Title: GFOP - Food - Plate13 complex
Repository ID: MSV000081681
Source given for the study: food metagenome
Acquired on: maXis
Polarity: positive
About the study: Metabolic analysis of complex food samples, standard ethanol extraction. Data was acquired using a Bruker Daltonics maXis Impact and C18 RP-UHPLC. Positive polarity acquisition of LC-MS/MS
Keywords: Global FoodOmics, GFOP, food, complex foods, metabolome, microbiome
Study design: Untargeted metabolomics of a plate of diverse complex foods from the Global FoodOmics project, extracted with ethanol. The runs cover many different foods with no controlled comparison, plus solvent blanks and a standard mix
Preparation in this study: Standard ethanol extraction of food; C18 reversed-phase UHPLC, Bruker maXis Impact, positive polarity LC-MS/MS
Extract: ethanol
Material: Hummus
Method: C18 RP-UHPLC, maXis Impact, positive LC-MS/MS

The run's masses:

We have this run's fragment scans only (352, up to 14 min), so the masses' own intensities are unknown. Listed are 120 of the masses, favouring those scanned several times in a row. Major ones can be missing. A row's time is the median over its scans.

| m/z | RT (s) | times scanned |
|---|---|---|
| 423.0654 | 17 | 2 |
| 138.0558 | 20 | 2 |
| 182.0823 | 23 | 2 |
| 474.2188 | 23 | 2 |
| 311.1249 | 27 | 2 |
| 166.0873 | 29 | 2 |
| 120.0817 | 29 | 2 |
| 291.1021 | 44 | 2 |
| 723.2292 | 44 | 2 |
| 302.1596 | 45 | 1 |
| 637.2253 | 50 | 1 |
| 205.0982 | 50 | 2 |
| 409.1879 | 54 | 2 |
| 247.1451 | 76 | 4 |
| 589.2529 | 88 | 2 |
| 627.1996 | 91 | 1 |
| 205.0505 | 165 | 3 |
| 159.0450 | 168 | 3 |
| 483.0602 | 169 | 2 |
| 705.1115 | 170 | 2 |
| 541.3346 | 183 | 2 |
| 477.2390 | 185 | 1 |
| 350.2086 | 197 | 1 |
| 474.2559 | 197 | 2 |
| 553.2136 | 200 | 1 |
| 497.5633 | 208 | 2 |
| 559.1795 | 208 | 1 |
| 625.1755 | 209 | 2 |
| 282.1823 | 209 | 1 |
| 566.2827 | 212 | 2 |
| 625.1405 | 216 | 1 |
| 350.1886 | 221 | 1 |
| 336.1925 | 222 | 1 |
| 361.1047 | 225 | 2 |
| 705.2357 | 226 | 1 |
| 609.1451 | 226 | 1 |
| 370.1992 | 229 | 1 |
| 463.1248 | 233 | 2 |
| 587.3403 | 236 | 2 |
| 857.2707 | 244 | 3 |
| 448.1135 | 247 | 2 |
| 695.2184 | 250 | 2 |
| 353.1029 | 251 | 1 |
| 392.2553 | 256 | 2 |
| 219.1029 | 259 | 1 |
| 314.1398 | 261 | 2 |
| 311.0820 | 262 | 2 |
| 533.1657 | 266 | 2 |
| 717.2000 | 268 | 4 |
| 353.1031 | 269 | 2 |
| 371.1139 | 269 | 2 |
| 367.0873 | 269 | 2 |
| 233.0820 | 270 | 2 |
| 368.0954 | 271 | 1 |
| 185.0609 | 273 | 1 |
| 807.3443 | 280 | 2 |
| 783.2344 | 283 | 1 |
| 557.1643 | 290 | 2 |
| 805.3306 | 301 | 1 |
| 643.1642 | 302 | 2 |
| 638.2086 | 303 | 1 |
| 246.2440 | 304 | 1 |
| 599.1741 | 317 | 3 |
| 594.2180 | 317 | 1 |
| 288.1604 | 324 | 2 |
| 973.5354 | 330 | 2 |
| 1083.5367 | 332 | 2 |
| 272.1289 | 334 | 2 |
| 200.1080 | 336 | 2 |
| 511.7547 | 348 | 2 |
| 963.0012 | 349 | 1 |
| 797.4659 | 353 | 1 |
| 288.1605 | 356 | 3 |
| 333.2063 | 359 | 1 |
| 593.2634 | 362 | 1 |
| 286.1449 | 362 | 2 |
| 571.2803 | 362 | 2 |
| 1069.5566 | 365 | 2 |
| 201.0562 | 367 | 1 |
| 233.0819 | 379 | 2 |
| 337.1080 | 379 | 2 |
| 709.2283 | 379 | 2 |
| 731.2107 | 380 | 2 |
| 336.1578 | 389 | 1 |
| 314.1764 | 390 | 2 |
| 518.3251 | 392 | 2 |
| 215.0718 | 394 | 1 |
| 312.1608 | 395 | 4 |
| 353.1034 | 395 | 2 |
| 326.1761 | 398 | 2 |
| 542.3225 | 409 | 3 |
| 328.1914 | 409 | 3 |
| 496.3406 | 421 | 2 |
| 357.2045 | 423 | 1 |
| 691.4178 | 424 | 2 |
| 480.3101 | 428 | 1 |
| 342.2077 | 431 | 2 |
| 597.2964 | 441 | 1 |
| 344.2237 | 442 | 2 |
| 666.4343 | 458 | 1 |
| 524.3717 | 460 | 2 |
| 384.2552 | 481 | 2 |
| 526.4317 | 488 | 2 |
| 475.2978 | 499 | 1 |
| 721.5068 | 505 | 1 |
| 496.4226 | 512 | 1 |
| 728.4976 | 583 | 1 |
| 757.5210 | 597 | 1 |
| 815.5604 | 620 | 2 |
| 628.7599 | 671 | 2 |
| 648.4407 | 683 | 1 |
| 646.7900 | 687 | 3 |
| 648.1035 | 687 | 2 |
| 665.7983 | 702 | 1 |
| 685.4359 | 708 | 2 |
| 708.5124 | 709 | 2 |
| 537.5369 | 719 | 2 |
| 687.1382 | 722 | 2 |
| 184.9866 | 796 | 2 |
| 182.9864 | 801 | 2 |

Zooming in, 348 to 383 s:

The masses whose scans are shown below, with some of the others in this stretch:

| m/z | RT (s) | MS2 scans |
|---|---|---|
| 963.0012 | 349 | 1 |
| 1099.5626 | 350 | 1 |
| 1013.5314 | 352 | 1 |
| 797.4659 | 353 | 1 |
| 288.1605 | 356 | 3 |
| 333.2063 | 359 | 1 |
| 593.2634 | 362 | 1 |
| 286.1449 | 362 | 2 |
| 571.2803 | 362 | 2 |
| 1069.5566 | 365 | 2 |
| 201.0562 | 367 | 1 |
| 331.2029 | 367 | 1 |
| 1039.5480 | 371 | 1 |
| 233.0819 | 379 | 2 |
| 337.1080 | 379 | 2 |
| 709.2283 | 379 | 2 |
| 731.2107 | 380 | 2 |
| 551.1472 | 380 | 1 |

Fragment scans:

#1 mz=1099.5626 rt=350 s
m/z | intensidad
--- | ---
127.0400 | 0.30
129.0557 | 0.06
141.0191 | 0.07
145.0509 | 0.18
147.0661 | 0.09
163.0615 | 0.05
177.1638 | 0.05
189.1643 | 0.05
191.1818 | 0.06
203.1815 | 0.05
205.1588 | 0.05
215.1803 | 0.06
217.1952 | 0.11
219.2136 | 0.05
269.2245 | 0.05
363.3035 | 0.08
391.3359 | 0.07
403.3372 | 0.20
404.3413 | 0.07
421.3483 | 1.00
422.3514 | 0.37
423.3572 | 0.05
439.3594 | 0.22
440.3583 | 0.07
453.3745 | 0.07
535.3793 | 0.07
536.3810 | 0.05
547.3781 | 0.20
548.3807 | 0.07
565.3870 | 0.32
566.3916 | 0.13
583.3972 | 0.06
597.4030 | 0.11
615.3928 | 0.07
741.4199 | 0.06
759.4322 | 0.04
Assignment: By mass alone: 129.0557 C6H9O3+, 127.0400 C6H7O3+.

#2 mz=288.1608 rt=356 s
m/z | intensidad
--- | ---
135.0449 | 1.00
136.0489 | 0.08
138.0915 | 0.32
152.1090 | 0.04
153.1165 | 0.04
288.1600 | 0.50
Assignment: C17H21NO3, seen as [M+H]+. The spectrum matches Piperanine, O=C(C=CCCc1ccc2c(c1)OCO2)N1CCCCC1 (MSI level 2).
Fragment ions: m/z 135.0449 C8H7O2+ methylenedioxybenzyl or methoxybenzoyl; m/z 138.0915 C8H12NO+ (*C=CC(=O)N1CCCCC1); m/z 288.1600 precursor

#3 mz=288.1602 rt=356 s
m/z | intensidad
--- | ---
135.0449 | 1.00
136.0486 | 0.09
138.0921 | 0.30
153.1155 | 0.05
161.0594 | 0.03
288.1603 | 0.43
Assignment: Neutral formula C17H21NO3 ([M+H]+); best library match Piperanine, SMILES O=C(C=CCCc1ccc2c(c1)OCO2)N1CCCCC1.
Fragment ions: m/z 135.0449 C8H7O2+ methylenedioxybenzyl or methoxybenzoyl; m/z 138.0921 C8H12NO+ (*C=CC(=O)N1CCCCC1); m/z 288.1603 precursor

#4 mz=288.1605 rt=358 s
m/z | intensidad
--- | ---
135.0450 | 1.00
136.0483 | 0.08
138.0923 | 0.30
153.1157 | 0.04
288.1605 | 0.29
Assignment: [M+H]+, C17H21NO3, O=C(C=CCCc1ccc2c(c1)OCO2)N1CCCCC1, Piperanine [level 2].
Fragment ions: m/z 135.0450 C8H7O2+ methylenedioxybenzyl or methoxybenzoyl; m/z 138.0923 C8H12NO+ (*C=CC(=O)N1CCCCC1); m/z 288.1605 precursor

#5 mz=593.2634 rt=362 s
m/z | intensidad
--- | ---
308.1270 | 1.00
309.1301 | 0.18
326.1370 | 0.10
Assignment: Composition C34H38N2NaO6+; not identified further. (p = 0.96).
Fragment ions: m/z 308.1270 C17H19NNaO3+; m/z 326.1370 C17H21NNaO4+

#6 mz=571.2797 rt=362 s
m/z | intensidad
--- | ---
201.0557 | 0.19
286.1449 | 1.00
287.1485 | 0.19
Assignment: Composition C34H39N2O6+; not identified further. (p = 1.00).
Fragment ions: m/z 201.0557 C12H9O3+; m/z 286.1449 C17H20NO3+

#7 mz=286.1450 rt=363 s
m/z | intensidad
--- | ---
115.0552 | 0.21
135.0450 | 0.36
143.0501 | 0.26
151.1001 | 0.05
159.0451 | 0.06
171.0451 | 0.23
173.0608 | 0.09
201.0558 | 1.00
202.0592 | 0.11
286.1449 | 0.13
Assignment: Neutral formula C17H19NO3 ([M+H]+); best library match Piperine, SMILES O=C(C=CC=Cc1ccc2c(c1)OCO2)N1CCCCC1.
Fragment ions: m/z 115.0552 C9H7+; m/z 135.0450 C8H7O2+; m/z 143.0501 C10H7O+; m/z 159.0451 C10H7O2+; m/z 171.0451 C11H7O2+; m/z 173.0608 C11H9O2+ (*C=CC=Cc1ccc2c(c1)OCO2); m/z 201.0558 C12H9O3+ (*C(=O)C=CC=Cc1ccc2c(c1)OCO2); m/z 286.1449 precursor

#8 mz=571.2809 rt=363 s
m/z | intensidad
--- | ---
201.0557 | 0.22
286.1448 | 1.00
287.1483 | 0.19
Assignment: Appears at about the same time as scan 7, and together they fit one molecule, C17H19NO3, as [M+H]+ there and [2M+H]+ here. The ion is then C34H39N2O6+.
Fragment ions: m/z 201.0557 C12H9O3+; m/z 286.1448 C17H20NO3+

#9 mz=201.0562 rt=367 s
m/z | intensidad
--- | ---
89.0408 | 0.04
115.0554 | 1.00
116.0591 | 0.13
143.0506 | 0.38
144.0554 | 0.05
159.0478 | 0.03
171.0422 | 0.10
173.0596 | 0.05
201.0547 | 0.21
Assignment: Ion formula probably C12H9O3+. This spectrum alone may not be enough to confirm it. (p = 0.70).
Fragment ions: m/z 115.0554 C9H7+ (loss of C3H2O3); m/z 143.0506 C10H7O+ (loss of C2H2O2); m/z 201.0547 precursor

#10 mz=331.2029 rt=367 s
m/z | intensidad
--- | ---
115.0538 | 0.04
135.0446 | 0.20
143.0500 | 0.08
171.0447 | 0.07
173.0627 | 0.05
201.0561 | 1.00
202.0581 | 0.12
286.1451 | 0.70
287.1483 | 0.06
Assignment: Ion C19H27N2O3+, likely [M+H]+ of C19H26N2O3; structure open. (p = 0.99).
Fragment ions: m/z 135.0446 C8H7O2+; m/z 143.0500 C10H7O+; m/z 171.0447 C11H7O2+; m/z 201.0561 C12H9O3+; m/z 286.1451 C17H20NO3+ (loss of C2H7N)

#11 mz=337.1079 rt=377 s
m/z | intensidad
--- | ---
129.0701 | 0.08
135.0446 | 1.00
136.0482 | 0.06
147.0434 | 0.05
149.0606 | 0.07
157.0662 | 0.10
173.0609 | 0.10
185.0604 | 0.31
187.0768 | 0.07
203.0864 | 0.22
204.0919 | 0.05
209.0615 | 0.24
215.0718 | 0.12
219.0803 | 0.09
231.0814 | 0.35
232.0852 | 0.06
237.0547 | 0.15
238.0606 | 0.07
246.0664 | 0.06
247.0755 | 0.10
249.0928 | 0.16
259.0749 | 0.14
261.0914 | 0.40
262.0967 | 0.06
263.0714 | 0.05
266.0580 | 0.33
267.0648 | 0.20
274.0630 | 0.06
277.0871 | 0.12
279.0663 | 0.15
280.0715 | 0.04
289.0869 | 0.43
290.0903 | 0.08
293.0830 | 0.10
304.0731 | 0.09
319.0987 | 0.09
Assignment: Level 2: Sesamin | C20H18O6 | [M+H-H2O]+ | c1cc2c(cc1C1OCC3C(c4ccc5c(c4)OCO5)OCC13)OCO2.
Fragment ions: m/z 129.0701 C10H9+; m/z 135.0446 C8H7O2+; m/z 149.0606 C9H9O2+; m/z 157.0662 C11H9O+; m/z 173.0609 C11H9O2+; m/z 185.0604 C12H9O2+; m/z 187.0768 C12H11O2+; m/z 203.0864 C16H11+; m/z 209.0615 C14H9O2+; m/z 215.0718 C13H11O3+; m/z 231.0814 C17H11O+; m/z 237.0547 C15H9O3+; m/z 247.0755 C17H11O2+ (loss of C3H6O3); m/z 249.0928 C17H13O2+ (loss of C3H4O3); m/z 261.0914 C18H13O2+ (loss of C2H4O3); m/z 266.0580 C16H10O4+•; m/z 277.0871 C18H13O3+ (loss of C2H4O2); m/z 279.0663 C17H11O4+ (loss of C3H6O); m/z 289.0869 C19H13O3+ (loss of CH4O2); m/z 293.0830 C18H13O4+ (loss of C2H4O); m/z 319.0987 C20H15O4+ (loss of H2O)

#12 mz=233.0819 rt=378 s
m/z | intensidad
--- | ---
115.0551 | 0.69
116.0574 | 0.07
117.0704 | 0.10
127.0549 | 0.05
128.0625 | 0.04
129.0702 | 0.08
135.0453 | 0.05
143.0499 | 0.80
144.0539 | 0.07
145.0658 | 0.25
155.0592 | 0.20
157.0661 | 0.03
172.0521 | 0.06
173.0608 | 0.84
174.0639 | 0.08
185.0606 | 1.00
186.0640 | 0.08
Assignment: Composition C13H13O4+; not identified further. (p = 0.99).
Fragment ions: m/z 115.0551 C9H7+; m/z 117.0704 C9H9+; m/z 127.0549 C10H7+; m/z 129.0702 C10H9+; m/z 135.0453 C8H7O2+ (loss of C5H6O2); m/z 143.0499 C10H7O+ (loss of C3H6O3); m/z 145.0658 C10H9O+ (loss of C3H4O3); m/z 173.0608 C11H9O2+ (loss of C2H4O2); m/z 185.0606 C12H9O2+ (loss of CH4O2)

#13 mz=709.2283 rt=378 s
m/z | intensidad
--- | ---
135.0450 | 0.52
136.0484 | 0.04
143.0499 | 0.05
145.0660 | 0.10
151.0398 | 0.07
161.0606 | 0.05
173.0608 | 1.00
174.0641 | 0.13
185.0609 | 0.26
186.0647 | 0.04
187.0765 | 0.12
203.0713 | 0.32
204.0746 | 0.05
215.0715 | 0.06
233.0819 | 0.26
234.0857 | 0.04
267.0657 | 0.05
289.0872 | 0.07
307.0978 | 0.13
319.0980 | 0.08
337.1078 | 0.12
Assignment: Comes out with scan 11, and together they fit one molecule, C20H18O6, as [M+H-H2O]+ there and [2M+H]+ here. The ion is then C40H37O12+.
Fragment ions: m/z 135.0450 C8H7O2+; m/z 143.0499 C10H7O+; m/z 145.0660 C10H9O+; m/z 151.0398 C8H7O3+; m/z 161.0606 C10H9O2+; m/z 173.0608 C11H9O2+; m/z 185.0609 C12H9O2+; m/z 187.0765 C12H11O2+; m/z 203.0713 C12H11O3+; m/z 215.0715 C13H11O3+; m/z 233.0819 C13H13O4+; m/z 267.0657 C16H11O4+; m/z 289.0872 C19H13O3+; m/z 307.0978 C19H15O4+; m/z 319.0980 C20H15O4+; m/z 337.1078 C20H17O5+

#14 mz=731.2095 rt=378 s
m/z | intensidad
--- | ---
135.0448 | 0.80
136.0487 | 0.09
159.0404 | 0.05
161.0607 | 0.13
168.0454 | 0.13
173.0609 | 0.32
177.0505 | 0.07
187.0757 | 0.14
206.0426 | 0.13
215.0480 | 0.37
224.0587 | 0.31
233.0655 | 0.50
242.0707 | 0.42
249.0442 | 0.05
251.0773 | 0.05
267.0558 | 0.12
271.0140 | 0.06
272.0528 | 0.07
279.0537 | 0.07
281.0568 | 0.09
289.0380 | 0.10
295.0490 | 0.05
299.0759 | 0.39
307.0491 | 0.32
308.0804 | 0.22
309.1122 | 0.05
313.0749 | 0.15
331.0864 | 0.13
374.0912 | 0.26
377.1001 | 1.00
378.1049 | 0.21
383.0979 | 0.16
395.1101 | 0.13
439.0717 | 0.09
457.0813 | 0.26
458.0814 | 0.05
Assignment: Appears at about the same time as scan 11, and the two masses fit one molecule, C20H18O6, as [M+H-H2O]+ there and [2M+Na]+ here. That would make the ion C40H36NaO12+.
Fragment ions: m/z 135.0448 C8H7O2+; m/z 161.0607 C10H9O2+; m/z 173.0609 C11H9O2+; m/z 187.0757 C12H11O2+; m/z 215.0480 C14H8NaO+; m/z 233.0655 C7H14NaO7+; m/z 242.0707 C16H11NaO+•; m/z 251.0773 C9H15O8+; m/z 299.0759 C11H16NaO8+; m/z 313.0749 C8H18NaO11+; m/z 457.0813 C22H17O11+

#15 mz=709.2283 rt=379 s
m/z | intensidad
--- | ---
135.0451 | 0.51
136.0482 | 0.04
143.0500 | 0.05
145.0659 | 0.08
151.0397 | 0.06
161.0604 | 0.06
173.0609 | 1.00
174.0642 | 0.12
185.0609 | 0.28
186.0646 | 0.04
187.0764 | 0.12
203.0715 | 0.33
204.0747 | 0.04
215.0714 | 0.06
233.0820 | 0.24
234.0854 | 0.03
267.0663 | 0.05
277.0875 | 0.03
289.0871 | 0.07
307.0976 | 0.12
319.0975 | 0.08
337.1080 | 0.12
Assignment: Comes out with scan 11, and together they fit one molecule, C20H18O6, as [M+H-H2O]+ there and [2M+H]+ here. That would make the ion C40H37O12+.
Fragment ions: m/z 135.0451 C8H7O2+; m/z 143.0500 C10H7O+; m/z 145.0659 C10H9O+; m/z 151.0397 C8H7O3+; m/z 161.0604 C10H9O2+; m/z 173.0609 C11H9O2+; m/z 185.0609 C12H9O2+; m/z 187.0764 C12H11O2+; m/z 203.0715 C12H11O3+; m/z 215.0714 C13H11O3+; m/z 233.0820 C13H13O4+; m/z 267.0663 C16H11O4+; m/z 289.0871 C19H13O3+; m/z 307.0976 C19H15O4+; m/z 319.0975 C20H15O4+; m/z 337.1080 C20H17O5+

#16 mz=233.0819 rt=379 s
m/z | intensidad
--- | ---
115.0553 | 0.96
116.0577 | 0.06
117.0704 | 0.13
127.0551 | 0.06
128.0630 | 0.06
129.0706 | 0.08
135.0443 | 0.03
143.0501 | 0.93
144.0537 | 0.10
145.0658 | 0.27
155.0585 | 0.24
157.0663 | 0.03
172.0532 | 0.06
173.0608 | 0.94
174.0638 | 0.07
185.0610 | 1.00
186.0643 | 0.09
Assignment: Composition C13H13O4+; not identified further. (p = 1.00).
Fragment ions: m/z 115.0553 C9H7+; m/z 117.0704 C9H9+; m/z 127.0551 C10H7+; m/z 129.0706 C10H9+; m/z 143.0501 C10H7O+ (loss of C3H6O3); m/z 145.0658 C10H9O+ (loss of C3H4O3); m/z 173.0608 C11H9O2+ (loss of C2H4O2); m/z 185.0610 C12H9O2+ (loss of CH4O2)

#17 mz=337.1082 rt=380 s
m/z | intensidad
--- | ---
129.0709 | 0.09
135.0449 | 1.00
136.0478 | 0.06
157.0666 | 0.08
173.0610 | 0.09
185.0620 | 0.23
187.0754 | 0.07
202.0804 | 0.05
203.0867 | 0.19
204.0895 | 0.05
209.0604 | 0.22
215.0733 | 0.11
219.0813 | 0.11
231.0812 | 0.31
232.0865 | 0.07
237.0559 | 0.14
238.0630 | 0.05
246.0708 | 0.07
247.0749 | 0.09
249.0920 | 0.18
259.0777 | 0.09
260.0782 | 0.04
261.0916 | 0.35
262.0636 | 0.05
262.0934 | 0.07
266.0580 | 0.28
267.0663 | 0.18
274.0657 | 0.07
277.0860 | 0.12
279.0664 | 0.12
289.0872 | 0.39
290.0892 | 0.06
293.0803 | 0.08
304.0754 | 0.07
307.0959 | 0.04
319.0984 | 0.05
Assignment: [M+H-H2O]+, C20H18O6, c1cc2c(cc1C1OCC3C(c4ccc5c(c4)OCO5)OCC13)OCO2, Sesamin [level 2].
Fragment ions: m/z 129.0709 C10H9+; m/z 135.0449 C8H7O2+; m/z 157.0666 C11H9O+; m/z 173.0610 C11H9O2+; m/z 185.0620 C12H9O2+; m/z 187.0754 C12H11O2+; m/z 203.0867 C16H11+; m/z 209.0604 C14H9O2+; m/z 219.0813 C16H11O+; m/z 231.0812 C17H11O+; m/z 237.0559 C15H9O3+; m/z 249.0920 C17H13O2+ (loss of C3H4O3); m/z 259.0777 C18H11O2+ (loss of C2H6O3); m/z 261.0916 C18H13O2+ (loss of C2H4O3); m/z 266.0580 C16H10O4+•; m/z 267.0663 C16H11O4+ (loss of C4H6O); m/z 277.0860 C18H13O3+ (loss of C2H4O2); m/z 279.0664 C17H11O4+ (loss of C3H6O); m/z 289.0872 C19H13O3+ (loss of CH4O2); m/z 319.0984 C20H15O4+ (loss of H2O)

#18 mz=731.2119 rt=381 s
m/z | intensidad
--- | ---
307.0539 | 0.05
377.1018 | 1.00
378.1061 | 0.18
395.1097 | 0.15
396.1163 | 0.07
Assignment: Elutes with scan 11, and the two masses fit one molecule, C20H18O6, as [M+H-H2O]+ there and [2M+Na]+ here. So this ion is probably C40H36NaO12+.
Fragment ions: m/z 377.1018 C20H18NaO6+; m/z 395.1097 C29H15O2+

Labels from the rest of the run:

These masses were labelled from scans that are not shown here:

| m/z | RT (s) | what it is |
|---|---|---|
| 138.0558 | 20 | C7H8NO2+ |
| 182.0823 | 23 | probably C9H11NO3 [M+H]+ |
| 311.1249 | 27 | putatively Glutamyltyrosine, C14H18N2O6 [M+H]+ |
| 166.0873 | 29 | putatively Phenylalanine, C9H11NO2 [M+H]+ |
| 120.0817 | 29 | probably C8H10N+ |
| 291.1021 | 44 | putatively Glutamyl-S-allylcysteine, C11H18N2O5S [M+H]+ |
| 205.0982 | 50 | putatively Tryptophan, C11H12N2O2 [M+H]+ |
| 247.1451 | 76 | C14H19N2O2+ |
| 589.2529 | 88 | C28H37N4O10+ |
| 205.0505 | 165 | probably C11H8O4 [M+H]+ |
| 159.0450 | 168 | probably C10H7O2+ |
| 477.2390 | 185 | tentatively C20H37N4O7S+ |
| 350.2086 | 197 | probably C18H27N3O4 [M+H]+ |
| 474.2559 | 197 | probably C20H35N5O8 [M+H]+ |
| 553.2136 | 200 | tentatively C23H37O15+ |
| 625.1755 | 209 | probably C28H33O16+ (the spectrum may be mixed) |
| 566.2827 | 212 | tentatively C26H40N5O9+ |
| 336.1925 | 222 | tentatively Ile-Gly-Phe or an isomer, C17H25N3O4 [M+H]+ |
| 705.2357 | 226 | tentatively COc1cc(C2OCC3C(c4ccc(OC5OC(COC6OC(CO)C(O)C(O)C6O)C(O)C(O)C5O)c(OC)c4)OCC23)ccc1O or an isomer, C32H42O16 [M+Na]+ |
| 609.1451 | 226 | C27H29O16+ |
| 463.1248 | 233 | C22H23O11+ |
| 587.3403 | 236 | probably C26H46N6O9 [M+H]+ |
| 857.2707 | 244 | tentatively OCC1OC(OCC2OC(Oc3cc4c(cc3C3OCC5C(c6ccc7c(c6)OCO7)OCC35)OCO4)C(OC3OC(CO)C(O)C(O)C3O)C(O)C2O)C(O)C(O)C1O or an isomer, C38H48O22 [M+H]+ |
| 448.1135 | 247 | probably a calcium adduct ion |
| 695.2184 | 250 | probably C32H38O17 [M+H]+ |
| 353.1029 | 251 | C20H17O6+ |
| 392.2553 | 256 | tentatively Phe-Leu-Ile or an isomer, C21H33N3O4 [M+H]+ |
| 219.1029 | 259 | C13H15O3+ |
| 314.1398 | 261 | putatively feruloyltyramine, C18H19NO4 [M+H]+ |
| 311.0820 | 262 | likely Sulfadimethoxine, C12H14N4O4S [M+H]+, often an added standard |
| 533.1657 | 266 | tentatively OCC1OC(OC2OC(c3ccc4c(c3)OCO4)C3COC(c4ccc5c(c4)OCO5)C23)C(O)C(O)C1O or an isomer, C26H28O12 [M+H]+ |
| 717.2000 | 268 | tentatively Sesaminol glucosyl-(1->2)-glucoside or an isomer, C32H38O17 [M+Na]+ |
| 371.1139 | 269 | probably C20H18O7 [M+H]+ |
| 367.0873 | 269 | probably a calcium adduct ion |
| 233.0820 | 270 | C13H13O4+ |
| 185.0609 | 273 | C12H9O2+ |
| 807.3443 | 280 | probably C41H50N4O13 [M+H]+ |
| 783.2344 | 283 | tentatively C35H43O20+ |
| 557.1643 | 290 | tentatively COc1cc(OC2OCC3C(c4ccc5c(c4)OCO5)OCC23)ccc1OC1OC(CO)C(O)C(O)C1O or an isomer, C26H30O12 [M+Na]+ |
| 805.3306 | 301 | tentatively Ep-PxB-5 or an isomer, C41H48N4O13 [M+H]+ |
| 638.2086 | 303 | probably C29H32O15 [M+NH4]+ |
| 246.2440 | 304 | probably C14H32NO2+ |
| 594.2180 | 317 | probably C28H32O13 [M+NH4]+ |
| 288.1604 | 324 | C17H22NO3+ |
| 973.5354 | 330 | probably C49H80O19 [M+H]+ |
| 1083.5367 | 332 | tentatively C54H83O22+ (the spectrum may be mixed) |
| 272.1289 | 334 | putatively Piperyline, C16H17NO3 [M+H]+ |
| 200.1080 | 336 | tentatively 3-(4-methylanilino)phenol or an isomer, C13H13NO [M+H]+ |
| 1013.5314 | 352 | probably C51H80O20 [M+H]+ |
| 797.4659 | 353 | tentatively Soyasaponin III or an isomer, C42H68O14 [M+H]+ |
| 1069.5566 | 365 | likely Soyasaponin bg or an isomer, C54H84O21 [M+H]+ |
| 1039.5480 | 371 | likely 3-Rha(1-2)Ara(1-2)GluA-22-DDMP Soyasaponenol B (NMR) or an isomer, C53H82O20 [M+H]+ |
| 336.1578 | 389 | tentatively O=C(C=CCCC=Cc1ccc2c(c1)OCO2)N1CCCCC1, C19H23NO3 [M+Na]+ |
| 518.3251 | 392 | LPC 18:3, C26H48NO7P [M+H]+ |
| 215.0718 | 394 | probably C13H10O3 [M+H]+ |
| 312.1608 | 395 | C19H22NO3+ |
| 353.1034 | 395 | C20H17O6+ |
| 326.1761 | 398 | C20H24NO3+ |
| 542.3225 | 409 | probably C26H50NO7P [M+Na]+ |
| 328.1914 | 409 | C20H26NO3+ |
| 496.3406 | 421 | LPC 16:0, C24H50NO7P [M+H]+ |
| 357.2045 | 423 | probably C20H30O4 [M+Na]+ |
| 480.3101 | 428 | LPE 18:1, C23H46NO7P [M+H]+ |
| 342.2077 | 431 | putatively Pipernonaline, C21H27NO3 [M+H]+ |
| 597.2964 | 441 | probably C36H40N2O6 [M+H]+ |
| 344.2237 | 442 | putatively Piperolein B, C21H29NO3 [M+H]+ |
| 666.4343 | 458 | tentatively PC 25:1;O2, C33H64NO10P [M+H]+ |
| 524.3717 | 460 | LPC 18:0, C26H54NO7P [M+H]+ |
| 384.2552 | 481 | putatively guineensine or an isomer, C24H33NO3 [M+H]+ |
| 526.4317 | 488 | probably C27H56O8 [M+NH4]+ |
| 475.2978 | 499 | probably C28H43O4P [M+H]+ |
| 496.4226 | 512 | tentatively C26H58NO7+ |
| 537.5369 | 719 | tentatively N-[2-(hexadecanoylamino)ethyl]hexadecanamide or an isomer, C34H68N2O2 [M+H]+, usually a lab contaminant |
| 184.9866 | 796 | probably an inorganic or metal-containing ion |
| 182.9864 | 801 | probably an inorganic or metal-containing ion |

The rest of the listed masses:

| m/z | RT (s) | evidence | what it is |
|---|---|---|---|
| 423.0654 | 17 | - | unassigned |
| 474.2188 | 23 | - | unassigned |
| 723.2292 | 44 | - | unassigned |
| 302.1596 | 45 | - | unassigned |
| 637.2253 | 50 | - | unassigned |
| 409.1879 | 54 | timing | probably [2M+H]+ of the molecule that gives 205.0982 (putatively Tryptophan) |
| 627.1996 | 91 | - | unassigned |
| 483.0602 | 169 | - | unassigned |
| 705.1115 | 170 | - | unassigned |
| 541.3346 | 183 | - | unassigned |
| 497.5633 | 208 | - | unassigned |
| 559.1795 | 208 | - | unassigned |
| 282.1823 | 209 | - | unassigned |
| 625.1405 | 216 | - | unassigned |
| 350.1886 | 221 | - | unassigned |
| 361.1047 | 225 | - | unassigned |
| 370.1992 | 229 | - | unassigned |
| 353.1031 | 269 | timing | probably [M+H-H2O]+ of the molecule that gives 371.1139 (C20H18O7) |
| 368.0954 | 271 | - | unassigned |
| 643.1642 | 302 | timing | probably [M+Na]+ of the molecule that gives 638.2086 (C29H32O15) |
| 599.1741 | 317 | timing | probably [M+Na]+ of the molecule that gives 594.2180 (C28H32O13) |
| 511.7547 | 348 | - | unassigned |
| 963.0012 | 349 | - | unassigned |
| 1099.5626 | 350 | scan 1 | unassigned |
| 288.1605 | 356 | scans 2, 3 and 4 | putatively Piperanine, C17H21NO3 [M+H]+ |
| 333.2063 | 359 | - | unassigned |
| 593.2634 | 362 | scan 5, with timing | probably [2M+Na]+ of the molecule that gives 286.1449 (putatively Piperine) |
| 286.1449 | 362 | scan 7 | putatively Piperine, C17H19NO3 [M+H]+ |
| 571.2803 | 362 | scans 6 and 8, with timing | probably [2M+H]+ of the molecule that gives 286.1449 (putatively Piperine) |
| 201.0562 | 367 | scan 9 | tentatively C12H9O3+ |
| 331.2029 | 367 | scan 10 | probably C19H26N2O3 [M+H]+ |
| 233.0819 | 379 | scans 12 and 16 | C13H13O4+ |
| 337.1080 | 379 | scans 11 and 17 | putatively Sesamin, C20H18O6 [M+H-H2O]+ |
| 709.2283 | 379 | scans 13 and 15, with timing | probably [2M+H]+ of the molecule that gives 337.1080 (putatively Sesamin) |
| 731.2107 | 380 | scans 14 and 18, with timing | probably [2M+Na]+ of the molecule that gives 337.1080 (putatively Sesamin) |
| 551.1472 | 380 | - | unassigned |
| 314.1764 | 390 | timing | probably [M+H]+ of the molecule that gives 336.1578 (tentatively O=C(C=CCCC=Cc1ccc2c(c1)OCO2)N1CCCCC1) |
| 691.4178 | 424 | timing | probably [2M+Na]+ of the molecule that gives 357.2045 (C20H30O4) |
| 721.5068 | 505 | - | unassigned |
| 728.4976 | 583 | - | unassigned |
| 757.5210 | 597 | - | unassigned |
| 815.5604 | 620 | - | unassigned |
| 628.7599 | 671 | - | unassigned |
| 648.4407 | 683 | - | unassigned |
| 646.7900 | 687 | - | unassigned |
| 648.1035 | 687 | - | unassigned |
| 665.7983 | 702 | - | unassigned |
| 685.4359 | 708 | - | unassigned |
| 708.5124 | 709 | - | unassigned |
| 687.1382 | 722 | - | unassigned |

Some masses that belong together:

- At 50 s, 2 masses probably come from one molecule, putatively Tryptophan (C11H12N2O2): 205.0982 [M+H]+ and 409.1879 [2M+H]+.
- At 269 s, 2 masses probably come from one molecule, C20H18O7: 371.1139 [M+H]+ and 353.1031 [M+H-H2O]+.
- At 303 s, 2 masses probably come from one molecule, C29H32O15: 638.2086 [M+NH4]+ and 643.1642 [M+Na]+.
- At 317 s, 2 masses probably come from one molecule, C28H32O13: 594.2180 [M+NH4]+ and 599.1741 [M+Na]+.
- At 362 s, 3 masses probably come from one molecule, putatively Piperine (C17H19NO3): 286.1449 [M+H]+, 571.2803 [2M+H]+ and 593.2634 [2M+Na]+.
- At 379 s, 3 masses probably come from one molecule, putatively Sesamin (C20H18O6): 337.1080 [M+H-H2O]+, 709.2283 [2M+H]+ and 731.2107 [2M+Na]+.
- At 389 s, 2 masses probably come from one molecule, tentatively O=C(C=CCCC=Cc1ccc2c(c1)OCO2)N1CCCCC1 (C19H23NO3): 336.1578 [M+Na]+ and 314.1764 [M+H]+.
- At 423 s, 2 masses probably come from one molecule, C20H30O4: 357.2045 [M+Na]+ and 691.4178 [2M+Na]+.